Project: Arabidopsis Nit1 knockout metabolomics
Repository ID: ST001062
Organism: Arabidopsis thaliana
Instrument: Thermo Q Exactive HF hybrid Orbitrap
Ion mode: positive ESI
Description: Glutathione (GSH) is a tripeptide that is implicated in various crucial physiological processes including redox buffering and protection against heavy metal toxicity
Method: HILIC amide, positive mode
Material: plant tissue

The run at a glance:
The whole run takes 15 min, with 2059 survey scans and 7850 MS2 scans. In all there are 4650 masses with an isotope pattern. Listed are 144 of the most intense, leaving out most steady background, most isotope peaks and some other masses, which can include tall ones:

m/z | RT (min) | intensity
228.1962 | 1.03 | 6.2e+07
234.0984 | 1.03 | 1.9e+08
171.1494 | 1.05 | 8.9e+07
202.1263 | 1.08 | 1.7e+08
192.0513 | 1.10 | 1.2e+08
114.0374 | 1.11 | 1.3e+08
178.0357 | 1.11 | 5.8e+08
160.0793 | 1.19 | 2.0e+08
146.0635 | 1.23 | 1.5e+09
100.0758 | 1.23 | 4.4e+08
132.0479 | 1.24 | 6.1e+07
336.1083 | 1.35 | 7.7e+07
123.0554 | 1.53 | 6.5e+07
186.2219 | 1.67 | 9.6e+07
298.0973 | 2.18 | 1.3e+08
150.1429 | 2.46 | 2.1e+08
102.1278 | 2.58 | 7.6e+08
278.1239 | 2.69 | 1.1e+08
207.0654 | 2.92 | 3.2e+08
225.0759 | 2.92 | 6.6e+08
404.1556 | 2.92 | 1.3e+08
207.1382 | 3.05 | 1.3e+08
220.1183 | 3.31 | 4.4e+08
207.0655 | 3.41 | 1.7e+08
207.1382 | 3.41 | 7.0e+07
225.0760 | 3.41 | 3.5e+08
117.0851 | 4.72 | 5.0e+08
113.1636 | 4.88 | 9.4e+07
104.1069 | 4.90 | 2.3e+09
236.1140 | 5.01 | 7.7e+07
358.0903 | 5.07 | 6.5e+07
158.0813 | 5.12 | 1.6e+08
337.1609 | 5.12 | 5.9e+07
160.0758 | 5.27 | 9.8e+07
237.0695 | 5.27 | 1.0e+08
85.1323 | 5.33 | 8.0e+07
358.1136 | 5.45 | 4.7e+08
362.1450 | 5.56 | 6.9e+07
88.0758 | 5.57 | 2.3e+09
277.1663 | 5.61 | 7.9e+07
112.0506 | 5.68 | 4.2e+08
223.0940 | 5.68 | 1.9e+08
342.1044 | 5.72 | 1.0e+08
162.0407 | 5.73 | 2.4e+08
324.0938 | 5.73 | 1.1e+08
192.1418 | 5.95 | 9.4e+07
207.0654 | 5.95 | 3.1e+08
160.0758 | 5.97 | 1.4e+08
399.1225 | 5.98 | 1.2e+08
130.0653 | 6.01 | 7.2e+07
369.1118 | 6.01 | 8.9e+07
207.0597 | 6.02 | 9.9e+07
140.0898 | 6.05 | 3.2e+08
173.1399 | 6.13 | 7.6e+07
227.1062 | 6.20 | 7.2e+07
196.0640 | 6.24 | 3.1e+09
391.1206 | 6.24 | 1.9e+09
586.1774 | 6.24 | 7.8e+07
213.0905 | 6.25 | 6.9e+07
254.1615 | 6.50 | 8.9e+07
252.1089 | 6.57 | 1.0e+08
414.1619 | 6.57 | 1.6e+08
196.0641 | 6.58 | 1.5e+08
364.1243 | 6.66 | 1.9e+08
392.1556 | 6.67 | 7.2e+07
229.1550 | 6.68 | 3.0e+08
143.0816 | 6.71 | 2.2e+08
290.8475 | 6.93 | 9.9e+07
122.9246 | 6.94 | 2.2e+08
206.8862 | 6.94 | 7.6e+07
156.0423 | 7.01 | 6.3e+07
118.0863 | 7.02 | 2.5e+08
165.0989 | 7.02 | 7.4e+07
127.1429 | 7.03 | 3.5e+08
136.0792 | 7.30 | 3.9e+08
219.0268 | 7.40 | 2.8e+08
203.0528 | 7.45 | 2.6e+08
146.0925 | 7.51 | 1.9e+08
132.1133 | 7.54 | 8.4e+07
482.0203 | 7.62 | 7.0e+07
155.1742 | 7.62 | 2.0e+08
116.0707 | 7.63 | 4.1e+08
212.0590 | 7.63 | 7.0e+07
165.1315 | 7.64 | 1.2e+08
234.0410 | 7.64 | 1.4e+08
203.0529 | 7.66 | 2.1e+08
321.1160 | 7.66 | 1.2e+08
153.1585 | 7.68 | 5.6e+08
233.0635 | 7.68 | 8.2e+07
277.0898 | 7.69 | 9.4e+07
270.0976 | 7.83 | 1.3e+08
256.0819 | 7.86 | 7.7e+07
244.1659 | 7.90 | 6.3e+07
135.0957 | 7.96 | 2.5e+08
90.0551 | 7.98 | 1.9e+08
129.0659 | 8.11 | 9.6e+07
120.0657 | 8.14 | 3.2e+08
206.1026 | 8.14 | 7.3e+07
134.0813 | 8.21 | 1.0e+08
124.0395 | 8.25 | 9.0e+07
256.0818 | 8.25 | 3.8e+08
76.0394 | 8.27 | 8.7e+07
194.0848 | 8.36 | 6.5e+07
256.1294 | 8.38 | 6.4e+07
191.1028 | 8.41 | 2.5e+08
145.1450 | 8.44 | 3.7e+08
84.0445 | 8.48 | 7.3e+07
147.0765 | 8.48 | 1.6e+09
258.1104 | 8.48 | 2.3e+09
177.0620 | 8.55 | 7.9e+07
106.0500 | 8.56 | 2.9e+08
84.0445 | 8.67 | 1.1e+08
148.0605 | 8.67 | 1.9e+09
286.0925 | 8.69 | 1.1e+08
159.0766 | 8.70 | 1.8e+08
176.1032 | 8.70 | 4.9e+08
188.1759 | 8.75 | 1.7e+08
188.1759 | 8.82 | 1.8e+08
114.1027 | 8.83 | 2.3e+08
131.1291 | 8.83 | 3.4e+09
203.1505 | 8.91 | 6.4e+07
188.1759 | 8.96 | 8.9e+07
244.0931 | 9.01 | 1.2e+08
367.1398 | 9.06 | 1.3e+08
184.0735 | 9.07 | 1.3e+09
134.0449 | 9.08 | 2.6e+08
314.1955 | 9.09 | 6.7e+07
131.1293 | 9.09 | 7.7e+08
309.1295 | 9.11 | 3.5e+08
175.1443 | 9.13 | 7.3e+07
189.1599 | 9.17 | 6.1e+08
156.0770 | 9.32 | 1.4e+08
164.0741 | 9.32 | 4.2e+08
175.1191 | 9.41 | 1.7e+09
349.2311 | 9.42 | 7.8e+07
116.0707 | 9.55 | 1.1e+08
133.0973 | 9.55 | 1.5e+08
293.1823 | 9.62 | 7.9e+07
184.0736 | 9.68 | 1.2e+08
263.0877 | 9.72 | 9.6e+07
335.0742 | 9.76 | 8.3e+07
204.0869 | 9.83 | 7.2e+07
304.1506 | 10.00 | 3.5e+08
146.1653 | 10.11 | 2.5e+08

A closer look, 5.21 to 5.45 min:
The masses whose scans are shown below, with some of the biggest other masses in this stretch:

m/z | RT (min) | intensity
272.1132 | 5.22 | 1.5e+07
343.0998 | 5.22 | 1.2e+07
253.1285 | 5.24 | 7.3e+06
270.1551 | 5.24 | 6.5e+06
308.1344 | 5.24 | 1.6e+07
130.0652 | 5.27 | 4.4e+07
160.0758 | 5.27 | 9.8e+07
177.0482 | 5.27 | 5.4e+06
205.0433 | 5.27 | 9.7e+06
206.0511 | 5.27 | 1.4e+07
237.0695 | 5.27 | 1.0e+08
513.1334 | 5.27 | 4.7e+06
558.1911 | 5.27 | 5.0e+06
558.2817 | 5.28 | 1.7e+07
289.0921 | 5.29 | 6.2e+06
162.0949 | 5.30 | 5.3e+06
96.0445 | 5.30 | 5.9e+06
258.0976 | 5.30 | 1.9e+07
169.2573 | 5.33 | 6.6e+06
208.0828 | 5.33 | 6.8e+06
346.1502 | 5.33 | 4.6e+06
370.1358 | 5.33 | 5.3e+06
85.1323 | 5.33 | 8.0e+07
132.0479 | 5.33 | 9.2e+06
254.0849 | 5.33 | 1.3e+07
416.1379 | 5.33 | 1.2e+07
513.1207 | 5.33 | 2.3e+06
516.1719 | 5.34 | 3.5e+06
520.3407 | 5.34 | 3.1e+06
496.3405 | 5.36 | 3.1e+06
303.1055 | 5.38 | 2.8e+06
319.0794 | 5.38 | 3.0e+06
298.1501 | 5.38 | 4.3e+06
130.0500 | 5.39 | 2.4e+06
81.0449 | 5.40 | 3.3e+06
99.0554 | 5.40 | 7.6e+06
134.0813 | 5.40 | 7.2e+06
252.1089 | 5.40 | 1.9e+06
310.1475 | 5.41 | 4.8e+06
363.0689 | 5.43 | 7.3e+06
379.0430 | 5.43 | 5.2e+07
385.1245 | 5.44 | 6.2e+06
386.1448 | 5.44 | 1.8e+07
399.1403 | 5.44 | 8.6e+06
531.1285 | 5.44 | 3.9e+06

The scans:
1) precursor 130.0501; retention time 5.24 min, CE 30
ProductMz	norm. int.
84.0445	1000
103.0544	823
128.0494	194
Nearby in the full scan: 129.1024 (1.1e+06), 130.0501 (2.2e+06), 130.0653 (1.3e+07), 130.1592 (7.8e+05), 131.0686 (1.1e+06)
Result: Ion C5H8NO3+, likely [M+H]+ of C5H7NO3; structure open. The spectrum may be mixed.

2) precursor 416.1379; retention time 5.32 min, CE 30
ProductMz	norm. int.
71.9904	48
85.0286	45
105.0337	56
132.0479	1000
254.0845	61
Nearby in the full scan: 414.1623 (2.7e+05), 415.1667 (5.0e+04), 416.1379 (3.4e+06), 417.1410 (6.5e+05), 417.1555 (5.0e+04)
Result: Composition C18H26NO8S+; not identified further.
Peaks:
  254.0845 C12H16NO3S+ (loss of C6H10O5)
  132.0479 C5H10NOS+
  105.0337 C7H5O+
  85.0286 C4H5O2+
  71.9904 C2H2NS+

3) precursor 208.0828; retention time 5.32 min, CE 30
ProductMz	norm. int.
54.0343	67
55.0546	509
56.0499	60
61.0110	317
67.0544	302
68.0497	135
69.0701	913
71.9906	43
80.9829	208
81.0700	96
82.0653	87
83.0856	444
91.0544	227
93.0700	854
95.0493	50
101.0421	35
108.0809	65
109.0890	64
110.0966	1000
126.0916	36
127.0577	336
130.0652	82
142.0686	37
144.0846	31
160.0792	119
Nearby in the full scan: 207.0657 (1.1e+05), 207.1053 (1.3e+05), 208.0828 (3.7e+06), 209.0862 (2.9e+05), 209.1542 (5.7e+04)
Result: Ion formula probably C8H18NOS2+.
Peaks:
  160.0792 C7H14NOS+ (loss of CH4S)
  127.0577 C7H11S+
  110.0966 C7H12N+
  108.0809 C7H10N+
  95.0493 C6H7O+
  93.0700 C7H9+
  91.0544 C7H7+
  83.0856 C6H11+ (loss of C2H7NOS2)
  82.0653 C5H8N+
  81.0700 C6H9+
  80.9829 CH5S2+ (loss of C7H13NO)
  71.9906 C2H2NS+
  69.0701 C5H9+ (loss of C3H9NOS2)
  68.0497 C4H6N+
  67.0544 C5H7+
  61.0110 C2H5S+ (loss of C6H13NOS)
  56.0499 C3H6N+ (loss of C5H12OS2)
  55.0546 C4H7+ (loss of C4H11NOS2)
  54.0343 C3H4N+

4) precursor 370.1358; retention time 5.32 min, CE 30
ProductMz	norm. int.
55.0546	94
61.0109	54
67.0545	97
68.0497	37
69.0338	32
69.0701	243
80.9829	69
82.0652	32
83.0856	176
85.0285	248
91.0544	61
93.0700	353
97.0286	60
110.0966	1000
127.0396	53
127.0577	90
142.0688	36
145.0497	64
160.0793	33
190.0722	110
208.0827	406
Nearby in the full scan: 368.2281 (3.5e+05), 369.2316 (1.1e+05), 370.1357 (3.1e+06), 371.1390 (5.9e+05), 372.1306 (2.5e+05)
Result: [M+H]+ of C14H27NO6S2; best candidate, uncertain: desulfoglucolesquerellin, CSCCCCCCC(=NO)SC1OC(CO)C(O)C(O)C1O. Class: Organooxygen compounds.
Ranked candidates for C14H27NO6S2 [M+H]+:
  desulfoglucolesquerellin, CSCCCCCCC(=NO)SC1OC(CO)C(O)C(O)C1O, p=0.60
  other, p=0.40
Peaks:
  208.0827 C8H18NOS2+ (loss of C6H10O5)
  190.0722 C8H16NS2+ (loss of C6H12O6)
  145.0497 C6H9O4+
  127.0577 C7H11S+
  127.0396 C6H7O3+
  110.0966 C7H12N+
  97.0286 C5H5O2+
  93.0700 C7H9+
  91.0544 C7H7+
  85.0285 C4H5O2+
  83.0856 C6H11+
  69.0701 C5H9+
  67.0545 C5H7+
  61.0109 C2H5S+
  55.0546 C4H7+

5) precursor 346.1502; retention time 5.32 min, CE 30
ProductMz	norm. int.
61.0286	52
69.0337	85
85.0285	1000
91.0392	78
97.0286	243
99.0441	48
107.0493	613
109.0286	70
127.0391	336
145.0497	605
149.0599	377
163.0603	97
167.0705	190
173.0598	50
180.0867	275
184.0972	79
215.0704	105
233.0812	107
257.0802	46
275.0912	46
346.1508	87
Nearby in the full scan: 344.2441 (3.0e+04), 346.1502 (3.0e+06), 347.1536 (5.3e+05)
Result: Composition C15H24NO8+; not identified further. Class: Organooxygen compounds.
Peaks:
  346.1508 C15H24NO8+ precursor
  275.0912 C15H15O5+
  257.0802 C15H13O4+
  233.0812 C13H13O4+
  215.0704 C13H11O3+
  184.0972 C9H14NO3+ (loss of C6H10O5)
  180.0867 C6H14NO5+ (loss of C9H10O3)
  173.0598 C11H9O2+
  167.0705 C9H11O3+ (loss of C6H13NO5)
  163.0603 C6H11O5+ (loss of C9H13NO3)
  149.0599 C9H9O2+ (loss of C6H15NO6)
  145.0497 C6H9O4+
  127.0391 C6H7O3+
  109.0286 C6H5O2+
  107.0493 C7H7O+
  99.0441 C5H7O2+
  97.0286 C5H5O2+
  91.0392 C3H7O3+
  85.0285 C4H5O2+
  69.0337 C4H5O+
  61.0286 C2H5O2+

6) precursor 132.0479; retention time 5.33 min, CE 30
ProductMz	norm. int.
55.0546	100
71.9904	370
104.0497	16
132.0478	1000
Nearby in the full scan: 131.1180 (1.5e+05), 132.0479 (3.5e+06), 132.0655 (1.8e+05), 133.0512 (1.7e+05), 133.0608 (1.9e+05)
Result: Comes out with scan 2, which has this ion among its fragments, so it may be a piece formed before the scan. Without that clue: Composition C5H10NOS+; not identified further. Class: Isothiocyanates.
Peaks:
  132.0478 C5H10NOS+ precursor
  71.9904 C2H2NS+ (loss of C3H8O)
  55.0546 C4H7+ (loss of CH3NOS)

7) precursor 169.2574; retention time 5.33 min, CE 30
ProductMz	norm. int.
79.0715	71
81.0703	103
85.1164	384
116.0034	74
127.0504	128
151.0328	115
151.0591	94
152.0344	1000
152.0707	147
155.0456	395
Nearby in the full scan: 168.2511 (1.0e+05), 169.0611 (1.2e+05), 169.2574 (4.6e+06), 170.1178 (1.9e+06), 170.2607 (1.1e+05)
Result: No confident match or formula.

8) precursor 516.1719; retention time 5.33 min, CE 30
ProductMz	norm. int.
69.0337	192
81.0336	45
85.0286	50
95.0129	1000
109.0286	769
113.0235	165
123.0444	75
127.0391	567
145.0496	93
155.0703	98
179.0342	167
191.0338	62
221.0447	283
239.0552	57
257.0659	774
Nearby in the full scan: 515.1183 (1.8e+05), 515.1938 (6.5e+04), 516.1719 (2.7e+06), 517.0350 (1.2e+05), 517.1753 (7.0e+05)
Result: Ion C22H30NO13+, likely [M+NH4]+ of C22H26O13; structure open. Class: Organooxygen compounds.
Peaks:
  257.0659 C11H13O7+
  239.0552 C11H11O6+
  221.0447 C11H9O5+
  191.0338 C10H7O4+
  179.0342 C9H7O4+
  155.0703 C8H11O3+
  145.0496 C6H9O4+
  127.0391 C6H7O3+
  123.0444 C7H7O2+
  113.0235 C5H5O3+
  109.0286 C6H5O2+
  95.0129 C5H3O2+
  85.0286 C4H5O2+
  81.0336 C5H5O+
  69.0337 C4H5O+

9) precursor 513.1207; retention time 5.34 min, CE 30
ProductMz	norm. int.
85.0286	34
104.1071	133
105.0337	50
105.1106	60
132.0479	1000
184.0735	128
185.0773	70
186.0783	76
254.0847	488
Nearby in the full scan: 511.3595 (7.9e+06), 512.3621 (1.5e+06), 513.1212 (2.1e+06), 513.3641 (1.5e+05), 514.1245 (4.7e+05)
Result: Ion C18H29N2O11S2+, likely [M+NH4]+ of C18H25NO11S2; structure open.
Ranked candidates for C18H25NO11S2 [M+NH4]+:
  O=C(OCCCCC(=NOS(=O)(=O)O)SC1OC(CO)C(O)C(O)C1O)c1ccccc1, p=0.09
  2-Benzoyloxy-1-ethylethyl glucosinolate, CCC(COC(=O)c1ccccc1)C(=NOS(=O)(=O)O)SC1OC(CO)C(O)C(O)C1O, p=0.04
  other, p=0.87
Peaks:
  254.0847 C12H16NO3S+
  185.0773 C4H13N2O6+
  132.0479 C5H10NOS+
  105.0337 C7H5O+
  104.1071 C5H14NO+

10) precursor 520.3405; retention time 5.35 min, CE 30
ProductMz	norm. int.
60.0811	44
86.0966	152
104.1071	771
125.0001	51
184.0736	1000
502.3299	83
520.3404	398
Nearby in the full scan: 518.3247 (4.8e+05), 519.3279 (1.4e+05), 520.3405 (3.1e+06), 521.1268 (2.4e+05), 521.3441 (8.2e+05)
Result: Level 3: LPC 18:2 | C26H50NO7P | [M+H]+.
Peaks:
  520.3404 C26H51NO7P+ precursor
  502.3299 C26H49NO6P+ (loss of H2O)
  184.0736 C5H15NO4P+
  125.0001 C2H6O4P+
  104.1071 C5H14NO+
  86.0966 C5H12N+
  60.0811 C3H10N+

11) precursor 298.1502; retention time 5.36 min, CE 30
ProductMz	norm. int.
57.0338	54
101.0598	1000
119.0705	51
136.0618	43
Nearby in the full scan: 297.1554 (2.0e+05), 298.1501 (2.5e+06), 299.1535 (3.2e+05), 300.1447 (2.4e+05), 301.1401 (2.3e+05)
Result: Composition C11H24NO8+; not identified further.
Peaks:
  119.0705 C5H11O3+ (loss of C6H13NO5)
  101.0598 C5H9O2+ (loss of C6H15NO6)
  57.0338 C3H5O+

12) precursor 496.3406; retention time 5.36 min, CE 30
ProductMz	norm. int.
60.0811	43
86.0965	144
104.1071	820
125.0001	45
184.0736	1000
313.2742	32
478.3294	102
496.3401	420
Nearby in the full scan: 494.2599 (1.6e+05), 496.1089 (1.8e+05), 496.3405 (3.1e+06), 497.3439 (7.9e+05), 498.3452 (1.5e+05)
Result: [M+H]+ of LPC 16:0, C24H50NO7P (rule-based lipid annotation).
Peaks:
  496.3401 C24H51NO7P+ precursor
  478.3294 C24H49NO6P+ (loss of H2O)
  184.0736 C5H15NO4P+
  125.0001 C2H6O4P+
  104.1071 C5H14NO+
  86.0965 C5H12N+
  60.0811 C3H10N+

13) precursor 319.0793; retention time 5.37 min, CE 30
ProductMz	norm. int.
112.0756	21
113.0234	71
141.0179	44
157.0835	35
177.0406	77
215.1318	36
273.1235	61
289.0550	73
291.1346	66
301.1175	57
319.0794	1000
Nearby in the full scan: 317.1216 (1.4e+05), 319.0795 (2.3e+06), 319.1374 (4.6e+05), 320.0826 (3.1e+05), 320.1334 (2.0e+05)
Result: Elutes with scan 11, and together they fit one molecule, C11H20O8, as [M+NH4]+ there and [M+K]+ here. The ion is then C11H20KO8+.

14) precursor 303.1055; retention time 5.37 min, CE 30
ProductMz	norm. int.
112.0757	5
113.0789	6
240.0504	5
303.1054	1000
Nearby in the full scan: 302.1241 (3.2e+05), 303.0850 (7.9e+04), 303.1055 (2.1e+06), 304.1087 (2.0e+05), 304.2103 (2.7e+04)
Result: Elutes with scan 11, and together they fit one molecule, C11H20O8, as [M+NH4]+ there and [M+Na]+ here. The ion is then C11H20NaO8+.

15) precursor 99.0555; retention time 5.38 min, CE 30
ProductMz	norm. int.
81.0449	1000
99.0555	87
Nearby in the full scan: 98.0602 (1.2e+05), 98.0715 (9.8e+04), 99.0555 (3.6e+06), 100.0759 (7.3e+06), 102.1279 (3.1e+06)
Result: Likely 1H-imidazol-5-ylmethanol, OCc1cnc[nH]1 (C4H6N2O, [M+H]+). Class: Azoles.
Ranked candidates for C4H6N2O [M+H]+:
  1H-imidazol-5-ylmethanol, OCc1cnc[nH]1, p=0.75
  2H-imidazol-2-ylmethanol, OCC1N=CC=N1, p=0.05
  4H-pyrazol-3-ylmethanol, OCC1=NN=CC1, p=0.05
  other, p=0.15
Peaks:
  99.0555 C4H7N2O+ precursor
  81.0449 C4H5N2+ (loss of H2O)

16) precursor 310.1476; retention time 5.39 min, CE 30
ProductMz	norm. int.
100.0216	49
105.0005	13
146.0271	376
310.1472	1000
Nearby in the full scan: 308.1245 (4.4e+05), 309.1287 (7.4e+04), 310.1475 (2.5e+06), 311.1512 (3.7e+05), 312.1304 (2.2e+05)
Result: Ion C16H24NO3S+, likely [M+H]+ of C16H23NO3S; structure open. Class: Carboxylic acids and derivatives. A better scan would help confirm this.
Ranked candidates for C16H23NO3S [M+H]+:
  CCC(C)(C)c1ccc(OCC2NC(C(=O)O)CS2)cc1, p=0.15
  Cc1ccc(C(C)(C)C)c(OCC2NC(C(=O)O)CS2)c1, p=0.04
  other, p=0.81
Peaks:
  310.1472 C16H24NO3S+ precursor
  146.0271 C5H8NO2S+ (loss of C11H16O)
  100.0216 C4H6NS+

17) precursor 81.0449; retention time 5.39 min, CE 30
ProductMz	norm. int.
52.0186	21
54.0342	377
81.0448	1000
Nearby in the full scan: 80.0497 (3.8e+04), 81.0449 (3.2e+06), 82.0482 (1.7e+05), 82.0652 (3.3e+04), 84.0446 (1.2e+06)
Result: Comes out with scan 15, whose fragments include this mass, so it may be a piece broken off in the ion source. Going by this scan only: Ion C4H5N2+, likely [M+H]+ of C4H4N2; structure open.
Ranked candidates for C4H4N2 [M+H]+:
  Pyrazine, c1cnccn1, p=0.34
  Pyrimidine, c1cncnc1, p=0.19
  cyclobut-3-ene-1,2-diimine, N=c1ccc1=N, p=0.07
  Pyridazine, c1ccnnc1, p=0.06
  other, p=0.34
Peaks:
  81.0448 C4H5N2+ precursor
  54.0342 C3H4N+ (loss of HCN)
  52.0186 C3H2N+ (loss of CH3N)

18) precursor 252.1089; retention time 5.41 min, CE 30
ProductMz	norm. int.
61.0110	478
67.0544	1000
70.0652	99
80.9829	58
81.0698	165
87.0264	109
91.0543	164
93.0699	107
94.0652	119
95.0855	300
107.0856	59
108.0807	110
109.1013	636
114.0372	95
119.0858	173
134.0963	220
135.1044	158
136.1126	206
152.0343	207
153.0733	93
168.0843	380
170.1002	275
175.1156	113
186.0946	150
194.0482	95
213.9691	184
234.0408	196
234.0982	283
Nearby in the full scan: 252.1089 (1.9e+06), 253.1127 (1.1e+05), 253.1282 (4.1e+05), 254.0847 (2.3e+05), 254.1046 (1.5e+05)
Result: Losses from the precursor: H2O to 234.0982. By mass alone: 134.0963 C9H12N+, 109.1013 C8H13+, 108.0807 C7H10N+, 107.0856 C8H11+, 95.0855 C7H11+, 94.0652 C6H8N+, 93.0699 C7H9+, 91.0543 C7H7+, 81.0698 C6H9+, 70.0652 C4H8N+. Often a marker: 91.0543 (benzyl or tropylium); isomers are possible. Ranked ion formulas (unconfirmed): C10H22NO2S2+ 0.39.

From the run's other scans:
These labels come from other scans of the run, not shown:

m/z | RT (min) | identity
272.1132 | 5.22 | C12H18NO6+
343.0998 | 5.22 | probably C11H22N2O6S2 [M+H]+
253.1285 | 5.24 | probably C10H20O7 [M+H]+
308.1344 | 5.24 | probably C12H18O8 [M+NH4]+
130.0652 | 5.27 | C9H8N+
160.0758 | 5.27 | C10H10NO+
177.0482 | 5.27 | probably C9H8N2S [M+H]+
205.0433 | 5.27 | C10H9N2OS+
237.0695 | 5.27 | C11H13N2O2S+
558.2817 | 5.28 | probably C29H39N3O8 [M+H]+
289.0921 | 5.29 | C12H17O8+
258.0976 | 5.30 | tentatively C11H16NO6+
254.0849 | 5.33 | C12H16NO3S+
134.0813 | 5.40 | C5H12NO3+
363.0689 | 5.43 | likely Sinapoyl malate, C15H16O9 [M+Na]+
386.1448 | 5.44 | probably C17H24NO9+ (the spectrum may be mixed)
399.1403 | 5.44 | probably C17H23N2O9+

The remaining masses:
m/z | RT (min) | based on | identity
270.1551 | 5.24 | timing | probably [M+NH4]+ of the molecule that gives 253.1285 (C10H20O7)
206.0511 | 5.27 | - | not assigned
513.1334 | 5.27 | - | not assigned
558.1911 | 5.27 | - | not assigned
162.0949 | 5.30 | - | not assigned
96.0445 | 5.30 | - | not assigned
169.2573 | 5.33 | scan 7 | not assigned
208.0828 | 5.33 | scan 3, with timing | C8H18NOS2+, probably an in-source fragment of the molecule that gives 370.1358 (tentatively desulfoglucolesquerellin)
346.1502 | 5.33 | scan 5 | C15H24NO8+
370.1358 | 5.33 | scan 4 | tentatively desulfoglucolesquerellin, C14H27NO6S2 [M+H]+
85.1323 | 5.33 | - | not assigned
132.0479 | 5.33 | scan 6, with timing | C5H10NOS+, probably an in-source fragment of the molecule that gives 416.1379 (C18H26NO8S+)
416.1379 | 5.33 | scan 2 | C18H26NO8S+
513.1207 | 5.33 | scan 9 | probably C18H25NO11S2 [M+NH4]+
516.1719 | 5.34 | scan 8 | probably C22H26O13 [M+NH4]+
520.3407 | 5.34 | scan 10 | LPC 18:2, C26H50NO7P [M+H]+
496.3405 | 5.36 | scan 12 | LPC 16:0, C24H50NO7P [M+H]+
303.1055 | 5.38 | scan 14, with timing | probably [M+Na]+ of the molecule that gives 298.1501 (C11H20O8)
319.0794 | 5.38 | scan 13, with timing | probably [M+K]+ of the molecule that gives 298.1501 (C11H20O8)
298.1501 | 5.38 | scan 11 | C11H24NO8+, which with 303.1055 and 319.0794 fits [M+NH4]+ of C11H20O8
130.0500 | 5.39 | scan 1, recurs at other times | probably C5H7NO3 [M+H]+ (the spectrum may be mixed) (perhaps background, or a peak's tail)
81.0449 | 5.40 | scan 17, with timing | C4H5N2+, probably an in-source fragment of the molecule that gives 99.0554 (likely 1H-imidazol-5-ylmethanol)
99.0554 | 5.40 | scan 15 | likely 1H-imidazol-5-ylmethanol, C4H6N2O [M+H]+
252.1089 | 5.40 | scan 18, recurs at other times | not assigned (perhaps background, or a peak's tail)
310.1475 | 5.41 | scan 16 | probably C16H23NO3S [M+H]+
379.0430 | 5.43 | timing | probably [M+K]+ of the molecule that gives 363.0689 (likely Sinapoyl malate)
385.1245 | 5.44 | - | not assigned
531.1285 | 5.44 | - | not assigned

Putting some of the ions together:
- At 5.24 min, 2 masses probably come from one molecule, C10H20O7: 253.1285 [M+H]+ and 270.1551 [M+NH4]+.
- At 5.33 min, 2 masses probably come from one molecule, tentatively desulfoglucolesquerellin (C14H27NO6S2): 370.1358 [M+H]+ and 208.0828 fragment.
- At 5.38 min, 3 masses probably come from one molecule, C11H20O8: 298.1501 [M+NH4]+, 303.1055 [M+Na]+ and 319.0794 [M+K]+.
- At 5.40 min, 2 masses probably come from one molecule, likely 1H-imidazol-5-ylmethanol (C4H6N2O): 99.0554 [M+H]+ and 81.0449 fragment.
- At 5.43 min, 2 masses probably come from one molecule, likely Sinapoyl malate (C15H16O9): 363.0689 [M+Na]+ and 379.0430 [M+K]+.